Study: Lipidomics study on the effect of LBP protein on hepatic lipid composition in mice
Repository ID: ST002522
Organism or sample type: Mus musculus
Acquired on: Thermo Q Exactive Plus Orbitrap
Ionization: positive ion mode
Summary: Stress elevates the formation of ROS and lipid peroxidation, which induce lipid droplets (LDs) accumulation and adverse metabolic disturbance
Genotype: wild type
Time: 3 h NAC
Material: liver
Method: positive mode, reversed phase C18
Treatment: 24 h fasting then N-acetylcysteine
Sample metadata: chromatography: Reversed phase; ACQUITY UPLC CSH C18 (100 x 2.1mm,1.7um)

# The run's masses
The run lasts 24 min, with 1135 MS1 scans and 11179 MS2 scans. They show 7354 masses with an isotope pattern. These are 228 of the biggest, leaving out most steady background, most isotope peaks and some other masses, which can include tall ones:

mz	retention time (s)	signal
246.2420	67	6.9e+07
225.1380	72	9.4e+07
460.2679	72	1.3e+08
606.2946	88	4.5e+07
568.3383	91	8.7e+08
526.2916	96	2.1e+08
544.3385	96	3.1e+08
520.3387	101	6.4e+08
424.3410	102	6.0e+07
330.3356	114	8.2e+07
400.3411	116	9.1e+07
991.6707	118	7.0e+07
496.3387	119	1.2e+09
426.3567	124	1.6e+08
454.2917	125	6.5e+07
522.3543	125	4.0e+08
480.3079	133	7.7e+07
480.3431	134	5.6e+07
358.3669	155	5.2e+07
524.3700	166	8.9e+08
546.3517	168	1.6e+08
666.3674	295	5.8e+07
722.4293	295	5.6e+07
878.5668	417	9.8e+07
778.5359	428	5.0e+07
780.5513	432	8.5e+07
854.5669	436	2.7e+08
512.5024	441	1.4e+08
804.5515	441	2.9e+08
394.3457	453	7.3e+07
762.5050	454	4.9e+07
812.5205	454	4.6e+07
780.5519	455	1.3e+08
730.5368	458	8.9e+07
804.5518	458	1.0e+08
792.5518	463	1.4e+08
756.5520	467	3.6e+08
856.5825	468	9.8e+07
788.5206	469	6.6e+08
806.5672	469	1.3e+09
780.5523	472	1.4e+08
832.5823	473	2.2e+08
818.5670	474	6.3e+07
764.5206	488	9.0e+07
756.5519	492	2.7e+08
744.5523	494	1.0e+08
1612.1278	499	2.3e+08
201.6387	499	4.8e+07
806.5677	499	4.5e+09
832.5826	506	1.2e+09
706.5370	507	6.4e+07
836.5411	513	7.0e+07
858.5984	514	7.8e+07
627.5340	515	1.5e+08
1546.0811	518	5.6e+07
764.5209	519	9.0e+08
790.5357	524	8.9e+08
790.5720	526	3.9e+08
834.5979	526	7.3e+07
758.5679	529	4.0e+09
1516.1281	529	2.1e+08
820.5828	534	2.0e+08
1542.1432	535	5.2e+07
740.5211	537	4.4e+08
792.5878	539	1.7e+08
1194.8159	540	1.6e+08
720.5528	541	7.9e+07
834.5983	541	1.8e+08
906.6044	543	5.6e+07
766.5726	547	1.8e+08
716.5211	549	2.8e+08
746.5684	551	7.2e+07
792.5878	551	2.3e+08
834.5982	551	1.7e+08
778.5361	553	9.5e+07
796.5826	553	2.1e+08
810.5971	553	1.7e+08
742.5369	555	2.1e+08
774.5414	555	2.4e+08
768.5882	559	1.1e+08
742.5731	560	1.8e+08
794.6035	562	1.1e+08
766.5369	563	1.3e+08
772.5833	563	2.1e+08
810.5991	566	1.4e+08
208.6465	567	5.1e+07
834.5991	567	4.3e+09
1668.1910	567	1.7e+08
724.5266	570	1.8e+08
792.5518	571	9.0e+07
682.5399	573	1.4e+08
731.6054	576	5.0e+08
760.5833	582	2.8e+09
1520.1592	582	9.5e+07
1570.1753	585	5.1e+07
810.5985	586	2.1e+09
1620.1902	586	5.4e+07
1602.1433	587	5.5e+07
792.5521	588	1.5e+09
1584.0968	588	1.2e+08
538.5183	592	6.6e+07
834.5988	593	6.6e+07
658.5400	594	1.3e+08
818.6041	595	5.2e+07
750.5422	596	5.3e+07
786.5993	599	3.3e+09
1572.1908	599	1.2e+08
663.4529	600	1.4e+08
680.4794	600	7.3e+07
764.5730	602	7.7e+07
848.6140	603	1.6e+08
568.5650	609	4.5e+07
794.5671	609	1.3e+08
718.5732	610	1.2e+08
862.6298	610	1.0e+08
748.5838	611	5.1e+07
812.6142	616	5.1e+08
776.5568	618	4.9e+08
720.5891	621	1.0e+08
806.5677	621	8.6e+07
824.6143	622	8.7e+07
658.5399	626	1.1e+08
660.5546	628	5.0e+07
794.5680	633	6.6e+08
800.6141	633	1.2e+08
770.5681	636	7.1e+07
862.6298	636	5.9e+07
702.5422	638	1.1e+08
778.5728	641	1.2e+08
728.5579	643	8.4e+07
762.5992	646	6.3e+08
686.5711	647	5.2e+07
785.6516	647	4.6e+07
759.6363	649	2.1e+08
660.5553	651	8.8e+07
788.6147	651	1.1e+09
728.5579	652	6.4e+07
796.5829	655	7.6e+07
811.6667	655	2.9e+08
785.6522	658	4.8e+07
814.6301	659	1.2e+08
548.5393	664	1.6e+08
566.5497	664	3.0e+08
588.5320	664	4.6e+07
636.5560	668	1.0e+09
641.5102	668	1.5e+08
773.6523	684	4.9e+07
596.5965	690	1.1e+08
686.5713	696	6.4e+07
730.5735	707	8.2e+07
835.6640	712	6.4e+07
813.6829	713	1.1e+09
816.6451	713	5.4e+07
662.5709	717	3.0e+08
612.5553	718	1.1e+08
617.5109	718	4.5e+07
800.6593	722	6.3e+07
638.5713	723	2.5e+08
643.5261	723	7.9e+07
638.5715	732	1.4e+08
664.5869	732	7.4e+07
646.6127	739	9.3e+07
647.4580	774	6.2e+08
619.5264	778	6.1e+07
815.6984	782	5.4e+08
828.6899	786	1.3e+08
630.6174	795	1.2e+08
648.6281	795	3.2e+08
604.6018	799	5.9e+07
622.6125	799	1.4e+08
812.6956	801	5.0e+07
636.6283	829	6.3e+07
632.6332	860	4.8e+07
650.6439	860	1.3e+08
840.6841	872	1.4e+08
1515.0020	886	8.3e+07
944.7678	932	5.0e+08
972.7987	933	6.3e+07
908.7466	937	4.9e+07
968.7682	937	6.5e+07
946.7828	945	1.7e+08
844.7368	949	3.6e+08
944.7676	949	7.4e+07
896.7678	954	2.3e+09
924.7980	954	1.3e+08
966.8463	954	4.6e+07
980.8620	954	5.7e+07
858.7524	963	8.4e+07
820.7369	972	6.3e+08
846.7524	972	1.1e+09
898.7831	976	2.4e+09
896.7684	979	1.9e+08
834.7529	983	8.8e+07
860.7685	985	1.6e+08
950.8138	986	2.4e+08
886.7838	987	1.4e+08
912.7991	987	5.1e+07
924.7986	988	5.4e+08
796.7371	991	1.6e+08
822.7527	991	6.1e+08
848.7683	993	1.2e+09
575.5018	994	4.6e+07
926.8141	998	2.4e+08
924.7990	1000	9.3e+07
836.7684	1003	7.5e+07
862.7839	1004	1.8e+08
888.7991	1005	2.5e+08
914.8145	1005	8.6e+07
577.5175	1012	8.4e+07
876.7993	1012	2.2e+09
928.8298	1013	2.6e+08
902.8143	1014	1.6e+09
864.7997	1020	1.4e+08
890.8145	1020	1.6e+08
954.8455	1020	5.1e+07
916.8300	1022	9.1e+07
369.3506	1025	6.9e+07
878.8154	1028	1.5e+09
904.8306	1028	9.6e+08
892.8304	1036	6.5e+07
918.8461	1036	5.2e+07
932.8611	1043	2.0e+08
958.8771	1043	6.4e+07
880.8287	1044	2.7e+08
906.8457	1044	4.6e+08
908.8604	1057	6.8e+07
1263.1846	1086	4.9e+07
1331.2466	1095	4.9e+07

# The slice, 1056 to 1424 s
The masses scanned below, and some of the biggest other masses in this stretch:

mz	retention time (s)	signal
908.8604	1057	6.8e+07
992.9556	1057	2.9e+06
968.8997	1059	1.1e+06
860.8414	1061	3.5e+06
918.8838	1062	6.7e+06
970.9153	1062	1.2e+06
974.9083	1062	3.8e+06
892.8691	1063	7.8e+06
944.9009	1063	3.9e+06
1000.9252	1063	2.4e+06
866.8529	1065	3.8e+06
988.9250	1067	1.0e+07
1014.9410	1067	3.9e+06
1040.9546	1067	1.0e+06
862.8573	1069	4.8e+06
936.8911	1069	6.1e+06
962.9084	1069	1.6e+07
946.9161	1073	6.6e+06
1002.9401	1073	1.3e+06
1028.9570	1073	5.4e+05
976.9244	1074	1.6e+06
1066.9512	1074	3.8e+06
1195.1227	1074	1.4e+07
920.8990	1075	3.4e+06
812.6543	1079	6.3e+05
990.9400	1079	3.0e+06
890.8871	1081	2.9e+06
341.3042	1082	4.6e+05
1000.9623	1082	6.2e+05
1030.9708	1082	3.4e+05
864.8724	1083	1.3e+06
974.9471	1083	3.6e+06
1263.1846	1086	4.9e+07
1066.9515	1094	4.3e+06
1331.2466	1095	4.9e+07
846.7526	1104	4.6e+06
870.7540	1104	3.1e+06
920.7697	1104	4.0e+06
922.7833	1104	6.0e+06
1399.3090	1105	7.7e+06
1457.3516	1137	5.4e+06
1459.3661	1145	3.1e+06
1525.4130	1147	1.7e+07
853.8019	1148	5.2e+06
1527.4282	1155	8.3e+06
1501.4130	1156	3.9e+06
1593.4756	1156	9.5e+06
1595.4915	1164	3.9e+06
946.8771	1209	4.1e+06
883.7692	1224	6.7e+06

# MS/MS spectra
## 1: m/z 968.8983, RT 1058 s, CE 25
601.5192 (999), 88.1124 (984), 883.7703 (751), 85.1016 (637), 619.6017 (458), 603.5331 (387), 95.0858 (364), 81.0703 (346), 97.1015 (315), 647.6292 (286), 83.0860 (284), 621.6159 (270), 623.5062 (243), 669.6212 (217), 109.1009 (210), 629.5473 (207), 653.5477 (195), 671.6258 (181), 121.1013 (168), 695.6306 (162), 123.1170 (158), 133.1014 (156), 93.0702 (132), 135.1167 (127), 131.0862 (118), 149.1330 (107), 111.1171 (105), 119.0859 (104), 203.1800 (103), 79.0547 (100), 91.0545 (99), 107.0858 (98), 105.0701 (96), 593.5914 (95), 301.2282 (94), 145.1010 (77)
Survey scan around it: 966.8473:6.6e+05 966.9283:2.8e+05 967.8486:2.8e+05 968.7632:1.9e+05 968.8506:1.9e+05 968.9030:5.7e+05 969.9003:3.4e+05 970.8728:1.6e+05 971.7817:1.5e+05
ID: Ion formula C63H118NO5+; adduct and structure open. Another ion of the same compound would help confirm this. Estimated probability 0.90.
Fragment ions:
  79.0547: C6H7+
  81.0703: C6H9+
  83.0860: C6H11+
  85.1016: C6H13+
  88.1124: C5H14N+
  91.0545: C7H7+
  93.0702: C7H9+
  95.0858: C7H11+
  97.1015: C7H13+
  105.0701: C8H9+
  107.0858: C8H11+
  109.1009: C8H13+
  111.1171: C8H15+
  119.0859: C9H11+
  121.1013: C9H13+
  123.1170: C9H15+
  131.0862: C10H11+
  133.1014: C10H13+
  135.1167: C10H15+
  145.1010: C11H13+
  149.1330: C11H17+
  203.1800: C15H23+
  601.5192: C39H69O4+
  603.5331: C39H71O4+
  619.6017: C41H79O3+
  669.6212: C45H81O3+

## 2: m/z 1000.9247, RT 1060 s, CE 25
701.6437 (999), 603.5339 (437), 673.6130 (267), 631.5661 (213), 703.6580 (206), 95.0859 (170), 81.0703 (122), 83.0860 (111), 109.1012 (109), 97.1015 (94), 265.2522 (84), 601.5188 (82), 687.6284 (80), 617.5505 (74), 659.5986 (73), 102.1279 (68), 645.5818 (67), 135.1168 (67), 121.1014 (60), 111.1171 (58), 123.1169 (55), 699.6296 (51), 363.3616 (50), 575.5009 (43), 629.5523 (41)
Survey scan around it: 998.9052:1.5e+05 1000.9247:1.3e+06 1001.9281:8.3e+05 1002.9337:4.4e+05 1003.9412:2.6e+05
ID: Lipid: TG 61:3 (C64H118O6, [M+NH4]+). Sum composition; the individual chains are not resolved.
Fragment ions:
  81.0703: C6H9+
  83.0860: C6H11+
  95.0859: C7H11+
  97.1015: C7H13+
  102.1279: C6H16N+
  109.1012: C8H13+
  111.1171: C8H15+
  121.1014: C9H13+
  123.1169: C9H15+
  135.1168: C10H15+
  265.2522: C18H33O+
  363.3616: C25H47O+
  601.5188: C39H69O4+
  603.5339: C39H71O4+
  617.5505: C40H73O4+
  629.5523: C41H73O4+
  631.5661: C41H75O4+
  645.5818: C42H77O4+
  659.5986: C43H79O4+
  673.6130: C44H81O4+
  687.6284: C45H83O4+
  699.6296: C46H83O4+
  701.6437: C46H85O4+
  703.6580: C46H87O4+

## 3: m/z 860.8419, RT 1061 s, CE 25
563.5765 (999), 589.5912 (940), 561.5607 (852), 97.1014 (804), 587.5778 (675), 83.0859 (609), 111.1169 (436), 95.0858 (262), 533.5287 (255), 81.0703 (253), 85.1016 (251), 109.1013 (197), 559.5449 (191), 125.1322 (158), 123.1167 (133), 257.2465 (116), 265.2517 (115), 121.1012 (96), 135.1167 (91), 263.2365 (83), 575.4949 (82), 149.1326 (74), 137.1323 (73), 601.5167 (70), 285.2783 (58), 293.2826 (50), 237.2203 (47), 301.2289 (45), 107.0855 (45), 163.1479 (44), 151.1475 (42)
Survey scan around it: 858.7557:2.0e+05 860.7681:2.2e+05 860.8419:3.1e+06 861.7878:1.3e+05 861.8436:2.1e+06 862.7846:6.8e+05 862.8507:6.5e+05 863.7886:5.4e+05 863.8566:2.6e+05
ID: Formula only (level 4): C56H106O4, [M+NH4]+.
Fragment ions:
  81.0703: C6H9+
  83.0859: C6H11+
  85.1016: C6H13+
  95.0858: C7H11+
  97.1014: C7H13+
  107.0855: C8H11+
  109.1013: C8H13+
  111.1169: C8H15+
  121.1012: C9H13+
  123.1167: C9H15+
  125.1322: C9H17+
  135.1167: C10H15+
  137.1323: C10H17+
  149.1326: C11H17+
  151.1475: C11H19+
  163.1479: C12H19+
  263.2365: C18H31O+
  285.2783: C18H37O2+
  533.5287: C36H69O2+
  559.5449: C38H71O2+
  561.5607: C38H73O2+
  563.5765: C38H75O2+
  587.5778: C40H75O2+
  589.5912: C40H77O2+

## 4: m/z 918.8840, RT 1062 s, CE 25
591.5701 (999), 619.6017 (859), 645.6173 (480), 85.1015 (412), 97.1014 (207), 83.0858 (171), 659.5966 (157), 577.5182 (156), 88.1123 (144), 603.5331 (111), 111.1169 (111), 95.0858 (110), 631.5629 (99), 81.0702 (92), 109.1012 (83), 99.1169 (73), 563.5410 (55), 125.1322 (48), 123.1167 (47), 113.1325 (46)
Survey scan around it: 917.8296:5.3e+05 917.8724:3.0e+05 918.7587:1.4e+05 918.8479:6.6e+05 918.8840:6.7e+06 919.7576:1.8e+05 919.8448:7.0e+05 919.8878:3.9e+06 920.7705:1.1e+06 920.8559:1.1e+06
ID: Ion formula C59H116NO5+; adduct and structure open. Estimated probability 0.92.
Fragment ions:
  81.0702: C6H9+
  83.0858: C6H11+
  85.1015: C6H13+
  95.0858: C7H11+
  97.1014: C7H13+
  99.1169: C7H15+
  109.1012: C8H13+
  111.1169: C8H15+
  113.1325: C8H17+
  123.1167: C9H15+
  125.1322: C9H17+
  563.5410: C37H71O3+
  577.5182: C37H69O4+
  591.5701: C39H75O3+
  619.6017: C41H79O3+
  645.6173: C43H81O3+

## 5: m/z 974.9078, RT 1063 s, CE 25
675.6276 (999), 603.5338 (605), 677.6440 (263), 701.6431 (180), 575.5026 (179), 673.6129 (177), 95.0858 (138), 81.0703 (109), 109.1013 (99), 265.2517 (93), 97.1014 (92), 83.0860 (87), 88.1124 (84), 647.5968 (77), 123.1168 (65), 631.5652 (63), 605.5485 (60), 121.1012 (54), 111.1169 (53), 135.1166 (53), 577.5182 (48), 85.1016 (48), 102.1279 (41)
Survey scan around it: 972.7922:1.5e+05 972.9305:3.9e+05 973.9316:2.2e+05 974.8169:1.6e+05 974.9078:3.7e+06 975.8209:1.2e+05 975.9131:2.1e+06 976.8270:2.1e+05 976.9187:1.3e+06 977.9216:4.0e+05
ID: Level 3: TG 59:2 | C62H116O6 | [M+NH4]+. Sum composition; the individual chains are not resolved.
Fragment ions:
  81.0703: C6H9+
  83.0860: C6H11+
  85.1016: C6H13+
  88.1124: C5H14N+
  95.0858: C7H11+
  97.1014: C7H13+
  102.1279: C6H16N+
  109.1013: C8H13+
  111.1169: C8H15+
  121.1012: C9H13+
  123.1168: C9H15+
  135.1166: C10H15+
  575.5026: C37H67O4+
  577.5182: C37H69O4+
  603.5338: C39H71O4+
  631.5652: C41H75O4+
  647.5968: C42H79O4+
  673.6129: C44H81O4+
  675.6276: C44H83O4+
  677.6440: C44H85O4+
  701.6431: C46H85O4+

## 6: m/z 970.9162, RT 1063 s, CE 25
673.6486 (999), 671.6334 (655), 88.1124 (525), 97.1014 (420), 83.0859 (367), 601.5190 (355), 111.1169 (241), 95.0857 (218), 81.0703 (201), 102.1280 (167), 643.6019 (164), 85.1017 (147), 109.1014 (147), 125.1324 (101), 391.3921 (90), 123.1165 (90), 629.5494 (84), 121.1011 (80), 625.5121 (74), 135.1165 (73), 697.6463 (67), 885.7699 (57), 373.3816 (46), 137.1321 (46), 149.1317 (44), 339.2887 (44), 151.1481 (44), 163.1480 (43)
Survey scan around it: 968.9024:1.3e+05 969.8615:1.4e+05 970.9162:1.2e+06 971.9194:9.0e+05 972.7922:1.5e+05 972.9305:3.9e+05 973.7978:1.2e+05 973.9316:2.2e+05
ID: Precursor ion composition C63H120NO5+; no structure assigned.
Fragment ions:
  81.0703: C6H9+
  83.0859: C6H11+
  85.1017: C6H13+
  88.1124: C5H14N+
  95.0857: C7H11+
  97.1014: C7H13+
  102.1280: C6H16N+
  109.1014: C8H13+
  111.1169: C8H15+
  121.1011: C9H13+
  123.1165: C9H15+
  125.1324: C9H17+
  135.1165: C10H15+
  137.1321: C10H17+
  149.1317: C11H17+
  151.1481: C11H19+
  163.1480: C12H19+
  339.2887: C21H39O3+
  601.5190: C39H69O4+
  629.5494: C41H73O4+
  643.6019: C43H79O3+
  671.6334: C45H83O3+
  673.6486: C45H85O3+

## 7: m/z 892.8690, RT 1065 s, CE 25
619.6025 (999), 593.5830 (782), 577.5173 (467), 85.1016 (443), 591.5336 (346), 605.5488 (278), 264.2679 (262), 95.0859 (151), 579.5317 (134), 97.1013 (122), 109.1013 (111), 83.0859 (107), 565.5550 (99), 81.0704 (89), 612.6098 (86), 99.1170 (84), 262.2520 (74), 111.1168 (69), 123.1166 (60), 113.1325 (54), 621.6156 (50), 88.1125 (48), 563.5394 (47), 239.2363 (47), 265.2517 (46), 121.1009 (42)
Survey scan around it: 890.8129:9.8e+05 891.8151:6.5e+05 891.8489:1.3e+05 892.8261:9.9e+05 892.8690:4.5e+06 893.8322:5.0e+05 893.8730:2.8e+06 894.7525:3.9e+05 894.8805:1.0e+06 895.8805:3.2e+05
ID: Ion formula C57H114NO5+; adduct and structure open. Estimated probability 0.98. Class: Glycerolipids.
Fragment ions:
  81.0704: C6H9+
  83.0859: C6H11+
  85.1016: C6H13+
  95.0859: C7H11+
  97.1013: C7H13+
  99.1170: C7H15+
  109.1013: C8H13+
  111.1168: C8H15+
  113.1325: C8H17+
  121.1009: C9H13+
  123.1166: C9H15+
  239.2363: C16H31O+
  264.2679: C18H34N+
  563.5394: C37H71O3+
  565.5550: C37H73O3+
  619.6025: C41H79O3+

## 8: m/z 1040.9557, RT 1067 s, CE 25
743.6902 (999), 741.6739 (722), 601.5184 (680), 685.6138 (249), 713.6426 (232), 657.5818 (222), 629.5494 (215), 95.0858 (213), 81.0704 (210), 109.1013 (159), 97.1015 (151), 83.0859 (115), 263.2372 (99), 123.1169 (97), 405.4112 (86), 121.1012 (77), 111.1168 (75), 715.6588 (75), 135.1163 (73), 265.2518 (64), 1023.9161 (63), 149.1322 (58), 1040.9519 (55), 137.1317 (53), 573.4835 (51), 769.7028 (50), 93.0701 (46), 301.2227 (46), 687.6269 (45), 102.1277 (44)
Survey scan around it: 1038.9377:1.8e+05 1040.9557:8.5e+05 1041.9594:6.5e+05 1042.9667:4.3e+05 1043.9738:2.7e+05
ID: Tentative composition C67H126NO6+.
Fragment ions:
  81.0704: C6H9+
  83.0859: C6H11+
  93.0701: C7H9+
  95.0858: C7H11+
  97.1015: C7H13+
  109.1013: C8H13+
  111.1168: C8H15+
  121.1012: C9H13+
  123.1169: C9H15+
  135.1163: C10H15+
  149.1322: C11H17+
  263.2372: C18H31O+
  405.4112: C28H53O+
  601.5184: C39H69O4+
  629.5494: C41H73O4+
  657.5818: C43H77O4+
  685.6138: C45H81O4+
  687.6269: C45H83O4+
  713.6426: C47H85O4+
  715.6588: C47H87O4+
  741.6739: C49H89O4+
  743.6902: C49H91O4+
  1040.9519: C67H126NO6+ precursor

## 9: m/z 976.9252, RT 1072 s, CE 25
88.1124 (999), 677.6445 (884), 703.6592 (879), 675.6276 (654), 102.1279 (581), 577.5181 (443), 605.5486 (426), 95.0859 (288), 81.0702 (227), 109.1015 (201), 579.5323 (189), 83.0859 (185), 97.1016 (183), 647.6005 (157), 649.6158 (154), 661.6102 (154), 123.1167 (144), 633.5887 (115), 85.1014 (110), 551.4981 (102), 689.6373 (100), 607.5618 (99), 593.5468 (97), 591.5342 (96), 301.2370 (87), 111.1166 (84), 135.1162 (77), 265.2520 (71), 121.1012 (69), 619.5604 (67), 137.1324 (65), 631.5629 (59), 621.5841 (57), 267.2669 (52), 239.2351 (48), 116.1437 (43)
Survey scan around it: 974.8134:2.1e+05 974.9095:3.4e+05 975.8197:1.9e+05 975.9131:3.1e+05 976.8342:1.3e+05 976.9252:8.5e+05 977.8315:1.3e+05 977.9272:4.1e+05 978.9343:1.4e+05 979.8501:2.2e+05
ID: Ion formula C62H122NO6+; adduct and structure open. Estimated probability 0.98.
Fragment ions:
  81.0702: C6H9+
  83.0859: C6H11+
  85.1014: C6H13+
  95.0859: C7H11+
  97.1016: C7H13+
  109.1015: C8H13+
  111.1166: C8H15+
  121.1012: C9H13+
  123.1167: C9H15+
  135.1162: C10H15+
  137.1324: C10H17+
  265.2520: C18H33O+
  301.2370: C17H33O4+
  577.5181: C37H69O4+
  591.5342: C38H71O4+
  605.5486: C39H73O4+
  621.5841: C40H77O4+
  647.6005: C42H79O4+
  649.6158: C42H81O4+
  675.6276: C44H83O4+
  677.6445: C44H85O4+
  703.6592: C46H87O4+

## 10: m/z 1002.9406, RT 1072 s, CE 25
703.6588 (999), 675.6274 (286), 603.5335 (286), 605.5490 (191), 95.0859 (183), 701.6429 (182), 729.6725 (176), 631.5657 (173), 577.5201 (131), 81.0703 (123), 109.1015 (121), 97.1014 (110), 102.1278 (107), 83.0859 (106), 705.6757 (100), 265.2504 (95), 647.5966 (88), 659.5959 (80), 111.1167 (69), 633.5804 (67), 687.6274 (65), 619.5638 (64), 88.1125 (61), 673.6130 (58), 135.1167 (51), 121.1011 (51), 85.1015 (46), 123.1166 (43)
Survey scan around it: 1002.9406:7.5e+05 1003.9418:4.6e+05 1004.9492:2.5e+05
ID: Ion formula C64H124NO6+; adduct and structure open. Estimated probability 0.97. Class: Glycerolipids.
Fragment ions:
  81.0703: C6H9+
  83.0859: C6H11+
  85.1015: C6H13+
  95.0859: C7H11+
  97.1014: C7H13+
  109.1015: C8H13+
  111.1167: C8H15+
  121.1011: C9H13+
  123.1166: C9H15+
  135.1167: C10H15+
  577.5201: C37H69O4+
  603.5335: C39H71O4+
  605.5490: C39H73O4+
  631.5657: C41H75O4+
  633.5804: C41H77O4+
  647.5966: C42H79O4+
  659.5959: C43H79O4+
  673.6130: C44H81O4+
  675.6274: C44H83O4+
  687.6274: C45H83O4+
  701.6429: C46H85O4+
  703.6588: C46H87O4+
  705.6757: C46H89O4+

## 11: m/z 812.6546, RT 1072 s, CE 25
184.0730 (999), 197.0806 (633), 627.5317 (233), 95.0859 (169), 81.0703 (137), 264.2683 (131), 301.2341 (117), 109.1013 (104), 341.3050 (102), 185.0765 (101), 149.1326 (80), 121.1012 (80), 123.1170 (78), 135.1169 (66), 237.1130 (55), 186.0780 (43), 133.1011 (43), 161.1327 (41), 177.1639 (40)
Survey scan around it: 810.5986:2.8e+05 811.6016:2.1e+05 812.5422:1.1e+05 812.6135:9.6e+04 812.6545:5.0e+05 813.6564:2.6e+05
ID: Precursor ion composition C47H91NO7P+; no structure assigned.
Fragment ions:
  81.0703: C6H9+
  95.0859: C7H11+
  109.1013: C8H13+
  121.1012: C9H13+
  123.1170: C9H15+
  133.1011: C10H13+
  135.1169: C10H15+
  149.1326: C11H17+
  161.1327: C12H17+
  177.1639: C13H21+
  184.0730: C5H15NO4P+
  197.0806: C10H13O4+
  237.1130: C13H17O4+
  264.2683: C18H34N+
  341.3050: C21H41O3+

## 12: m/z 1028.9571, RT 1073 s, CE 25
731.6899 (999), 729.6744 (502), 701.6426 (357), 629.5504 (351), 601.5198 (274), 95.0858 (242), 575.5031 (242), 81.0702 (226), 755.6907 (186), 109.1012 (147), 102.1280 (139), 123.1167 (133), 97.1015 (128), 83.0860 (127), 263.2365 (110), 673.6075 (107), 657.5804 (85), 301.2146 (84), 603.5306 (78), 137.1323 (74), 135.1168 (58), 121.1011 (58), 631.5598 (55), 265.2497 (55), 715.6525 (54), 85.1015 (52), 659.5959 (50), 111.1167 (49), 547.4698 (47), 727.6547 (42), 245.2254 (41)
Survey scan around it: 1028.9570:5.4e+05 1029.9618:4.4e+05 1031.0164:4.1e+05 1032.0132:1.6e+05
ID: Ion formula C66H126NO6+; adduct and structure open. Estimated probability 1.00.
Fragment ions:
  81.0702: C6H9+
  83.0860: C6H11+
  85.1015: C6H13+
  95.0858: C7H11+
  97.1015: C7H13+
  109.1012: C8H13+
  111.1167: C8H15+
  121.1011: C9H13+
  123.1167: C9H15+
  135.1168: C10H15+
  137.1323: C10H17+
  263.2365: C18H31O+
  575.5031: C37H67O4+
  601.5198: C39H69O4+
  629.5504: C41H73O4+
  657.5804: C43H77O4+
  659.5959: C43H79O4+
  701.6426: C46H85O4+
  729.6744: C48H89O4+
  731.6899: C48H91O4+
  755.6907: C50H91O4+

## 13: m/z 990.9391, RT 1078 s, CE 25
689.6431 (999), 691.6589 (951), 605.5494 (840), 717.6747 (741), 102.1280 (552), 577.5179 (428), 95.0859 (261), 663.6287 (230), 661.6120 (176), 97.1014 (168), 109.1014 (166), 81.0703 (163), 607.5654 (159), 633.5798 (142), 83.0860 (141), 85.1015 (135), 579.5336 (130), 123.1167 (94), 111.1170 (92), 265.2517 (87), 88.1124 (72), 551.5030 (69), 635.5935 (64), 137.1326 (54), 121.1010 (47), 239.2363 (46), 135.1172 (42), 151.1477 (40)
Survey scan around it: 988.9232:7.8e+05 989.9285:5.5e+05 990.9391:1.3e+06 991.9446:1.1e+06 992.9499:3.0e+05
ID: Ion formula C63H124NO6+; adduct and structure open. Estimated probability 0.99.
Fragment ions:
  81.0703: C6H9+
  83.0860: C6H11+
  85.1015: C6H13+
  95.0859: C7H11+
  97.1014: C7H13+
  109.1014: C8H13+
  111.1170: C8H15+
  121.1010: C9H13+
  123.1167: C9H15+
  135.1172: C10H15+
  137.1326: C10H17+
  151.1477: C11H19+
  239.2363: C16H31O+
  551.5030: C35H67O4+
  577.5179: C37H69O4+
  579.5336: C37H71O4+
  605.5494: C39H73O4+
  607.5654: C39H75O4+
  661.6120: C43H81O4+
  663.6287: C43H83O4+
  689.6431: C45H85O4+
  691.6589: C45H87O4+
  717.6747: C47H89O4+

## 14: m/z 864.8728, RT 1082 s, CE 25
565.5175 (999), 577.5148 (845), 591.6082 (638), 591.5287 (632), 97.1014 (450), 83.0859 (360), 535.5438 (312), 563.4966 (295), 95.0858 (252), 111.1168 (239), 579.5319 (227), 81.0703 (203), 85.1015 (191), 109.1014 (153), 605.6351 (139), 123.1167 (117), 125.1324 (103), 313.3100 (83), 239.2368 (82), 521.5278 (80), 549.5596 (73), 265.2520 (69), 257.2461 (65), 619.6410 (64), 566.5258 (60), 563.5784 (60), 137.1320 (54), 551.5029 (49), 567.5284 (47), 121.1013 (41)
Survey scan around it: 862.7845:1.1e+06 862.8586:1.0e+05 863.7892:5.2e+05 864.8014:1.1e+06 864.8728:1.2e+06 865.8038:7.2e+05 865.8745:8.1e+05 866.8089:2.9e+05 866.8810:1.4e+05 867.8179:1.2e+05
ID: Small ions: 137.1320 C10H17+, 125.1324 C9H17+, 123.1167 C9H15+, 111.1168 C8H15+, 109.1014 C8H13+, 97.1014 C7H13+, 95.0858 C7H11+, 85.1015 C6H13+, 83.0859 C6H11+, 81.0703 C6H9+. No confident formula. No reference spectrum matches.

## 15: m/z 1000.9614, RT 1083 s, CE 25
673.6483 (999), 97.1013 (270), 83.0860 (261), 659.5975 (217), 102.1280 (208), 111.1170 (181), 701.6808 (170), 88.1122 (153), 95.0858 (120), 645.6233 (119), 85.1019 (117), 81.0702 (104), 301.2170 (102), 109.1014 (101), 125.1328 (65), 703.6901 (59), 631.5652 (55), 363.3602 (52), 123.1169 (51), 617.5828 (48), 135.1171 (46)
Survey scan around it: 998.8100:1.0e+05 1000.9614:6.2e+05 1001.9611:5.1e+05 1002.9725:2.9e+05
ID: Ion formula C65H126NO5+; adduct and structure open. Estimated probability 0.96.
Fragment ions:
  81.0702: C6H9+
  83.0860: C6H11+
  85.1019: C6H13+
  95.0858: C7H11+
  97.1013: C7H13+
  109.1014: C8H13+
  111.1170: C8H15+
  123.1169: C9H15+
  125.1328: C9H17+
  135.1171: C10H15+
  301.2170: C20H29O2+
  631.5652: C41H75O4+
  659.5975: C43H79O4+
  673.6483: C45H85O3+
  701.6808: C47H89O3+

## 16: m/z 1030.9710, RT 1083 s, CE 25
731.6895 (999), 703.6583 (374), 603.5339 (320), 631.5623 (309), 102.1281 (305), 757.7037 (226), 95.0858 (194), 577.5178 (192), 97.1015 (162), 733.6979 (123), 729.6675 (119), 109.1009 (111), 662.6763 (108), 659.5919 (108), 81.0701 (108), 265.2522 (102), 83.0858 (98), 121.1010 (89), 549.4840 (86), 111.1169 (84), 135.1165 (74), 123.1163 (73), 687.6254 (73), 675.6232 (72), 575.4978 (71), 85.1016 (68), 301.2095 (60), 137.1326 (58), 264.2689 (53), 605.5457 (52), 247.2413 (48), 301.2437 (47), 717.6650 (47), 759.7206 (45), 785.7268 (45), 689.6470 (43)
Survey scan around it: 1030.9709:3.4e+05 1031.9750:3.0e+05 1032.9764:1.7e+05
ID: Tentative composition C66H128NO6+. Estimated probability 0.84. Class: Glycerolipids.
Fragment ions:
  81.0701: C6H9+
  83.0858: C6H11+
  85.1016: C6H13+
  95.0858: C7H11+
  97.1015: C7H13+
  109.1009: C8H13+
  111.1169: C8H15+
  121.1010: C9H13+
  123.1163: C9H15+
  135.1165: C10H15+
  137.1326: C10H17+
  264.2689: C18H34N+
  265.2522: C18H33O+
  577.5178: C37H69O4+
  603.5339: C39H71O4+
  689.6470: C45H85O4+
  703.6583: C46H87O4+
  729.6675: C47H87NO4+•
  731.6895: C48H91O4+
  759.7206: C50H95O4+

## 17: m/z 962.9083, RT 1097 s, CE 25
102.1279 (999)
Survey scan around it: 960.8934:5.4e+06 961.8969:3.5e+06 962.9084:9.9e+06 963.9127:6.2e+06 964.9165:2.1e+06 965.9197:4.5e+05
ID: Tentative composition C61H120NO6+. Estimated probability 0.85.

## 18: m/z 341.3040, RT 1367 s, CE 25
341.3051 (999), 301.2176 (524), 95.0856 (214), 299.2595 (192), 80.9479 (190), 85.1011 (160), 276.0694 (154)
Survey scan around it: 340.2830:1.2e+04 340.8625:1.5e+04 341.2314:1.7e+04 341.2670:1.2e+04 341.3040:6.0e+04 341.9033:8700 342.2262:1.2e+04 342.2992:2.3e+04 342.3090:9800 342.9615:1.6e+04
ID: Ion formula C21H41O3+; adduct and structure open. A better scan would help confirm this.

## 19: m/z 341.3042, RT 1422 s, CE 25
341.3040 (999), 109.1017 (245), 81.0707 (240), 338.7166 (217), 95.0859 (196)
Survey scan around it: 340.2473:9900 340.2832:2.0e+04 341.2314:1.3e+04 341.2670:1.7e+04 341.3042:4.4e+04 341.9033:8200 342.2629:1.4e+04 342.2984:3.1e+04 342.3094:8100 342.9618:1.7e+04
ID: Ion formula C21H41O3+; adduct and structure open. May be an in-source fragment. Estimated probability 0.99.
Fragment ions:
  81.0707: C6H9+
  95.0859: C7H11+
  109.1017: C8H13+
  341.3040: C21H41O3+ precursor

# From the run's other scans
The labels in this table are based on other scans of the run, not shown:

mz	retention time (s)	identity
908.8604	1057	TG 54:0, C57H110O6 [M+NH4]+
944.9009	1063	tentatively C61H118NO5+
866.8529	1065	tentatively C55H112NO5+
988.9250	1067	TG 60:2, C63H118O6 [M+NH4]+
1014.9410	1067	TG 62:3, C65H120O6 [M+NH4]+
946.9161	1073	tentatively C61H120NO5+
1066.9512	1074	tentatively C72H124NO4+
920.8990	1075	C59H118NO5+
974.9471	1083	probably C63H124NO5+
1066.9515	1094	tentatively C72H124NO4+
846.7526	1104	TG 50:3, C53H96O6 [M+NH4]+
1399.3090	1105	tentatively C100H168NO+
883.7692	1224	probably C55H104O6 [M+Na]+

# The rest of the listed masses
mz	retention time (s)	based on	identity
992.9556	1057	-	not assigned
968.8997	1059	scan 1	probably C63H118NO5+
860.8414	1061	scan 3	probably C56H106O4 [M+NH4]+
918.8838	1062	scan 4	C59H116NO5+
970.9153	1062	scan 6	C63H120NO5+
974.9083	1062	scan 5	TG 59:2, C62H116O6 [M+NH4]+
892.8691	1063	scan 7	C57H114NO5+
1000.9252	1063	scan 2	TG 61:3, C64H118O6 [M+NH4]+
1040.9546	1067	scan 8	tentatively C67H126NO6+
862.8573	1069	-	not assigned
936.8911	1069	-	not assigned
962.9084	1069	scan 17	tentatively C61H120NO6+
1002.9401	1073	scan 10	C64H124NO6+
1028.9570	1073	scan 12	C66H126NO6+
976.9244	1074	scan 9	C62H122NO6+
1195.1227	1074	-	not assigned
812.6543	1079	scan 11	C47H91NO7P+
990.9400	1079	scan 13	C63H124NO6+
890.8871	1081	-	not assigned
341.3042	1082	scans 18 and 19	probably C21H41O3+
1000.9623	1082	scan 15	C65H126NO5+
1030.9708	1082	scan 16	tentatively C66H128NO6+
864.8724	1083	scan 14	not assigned
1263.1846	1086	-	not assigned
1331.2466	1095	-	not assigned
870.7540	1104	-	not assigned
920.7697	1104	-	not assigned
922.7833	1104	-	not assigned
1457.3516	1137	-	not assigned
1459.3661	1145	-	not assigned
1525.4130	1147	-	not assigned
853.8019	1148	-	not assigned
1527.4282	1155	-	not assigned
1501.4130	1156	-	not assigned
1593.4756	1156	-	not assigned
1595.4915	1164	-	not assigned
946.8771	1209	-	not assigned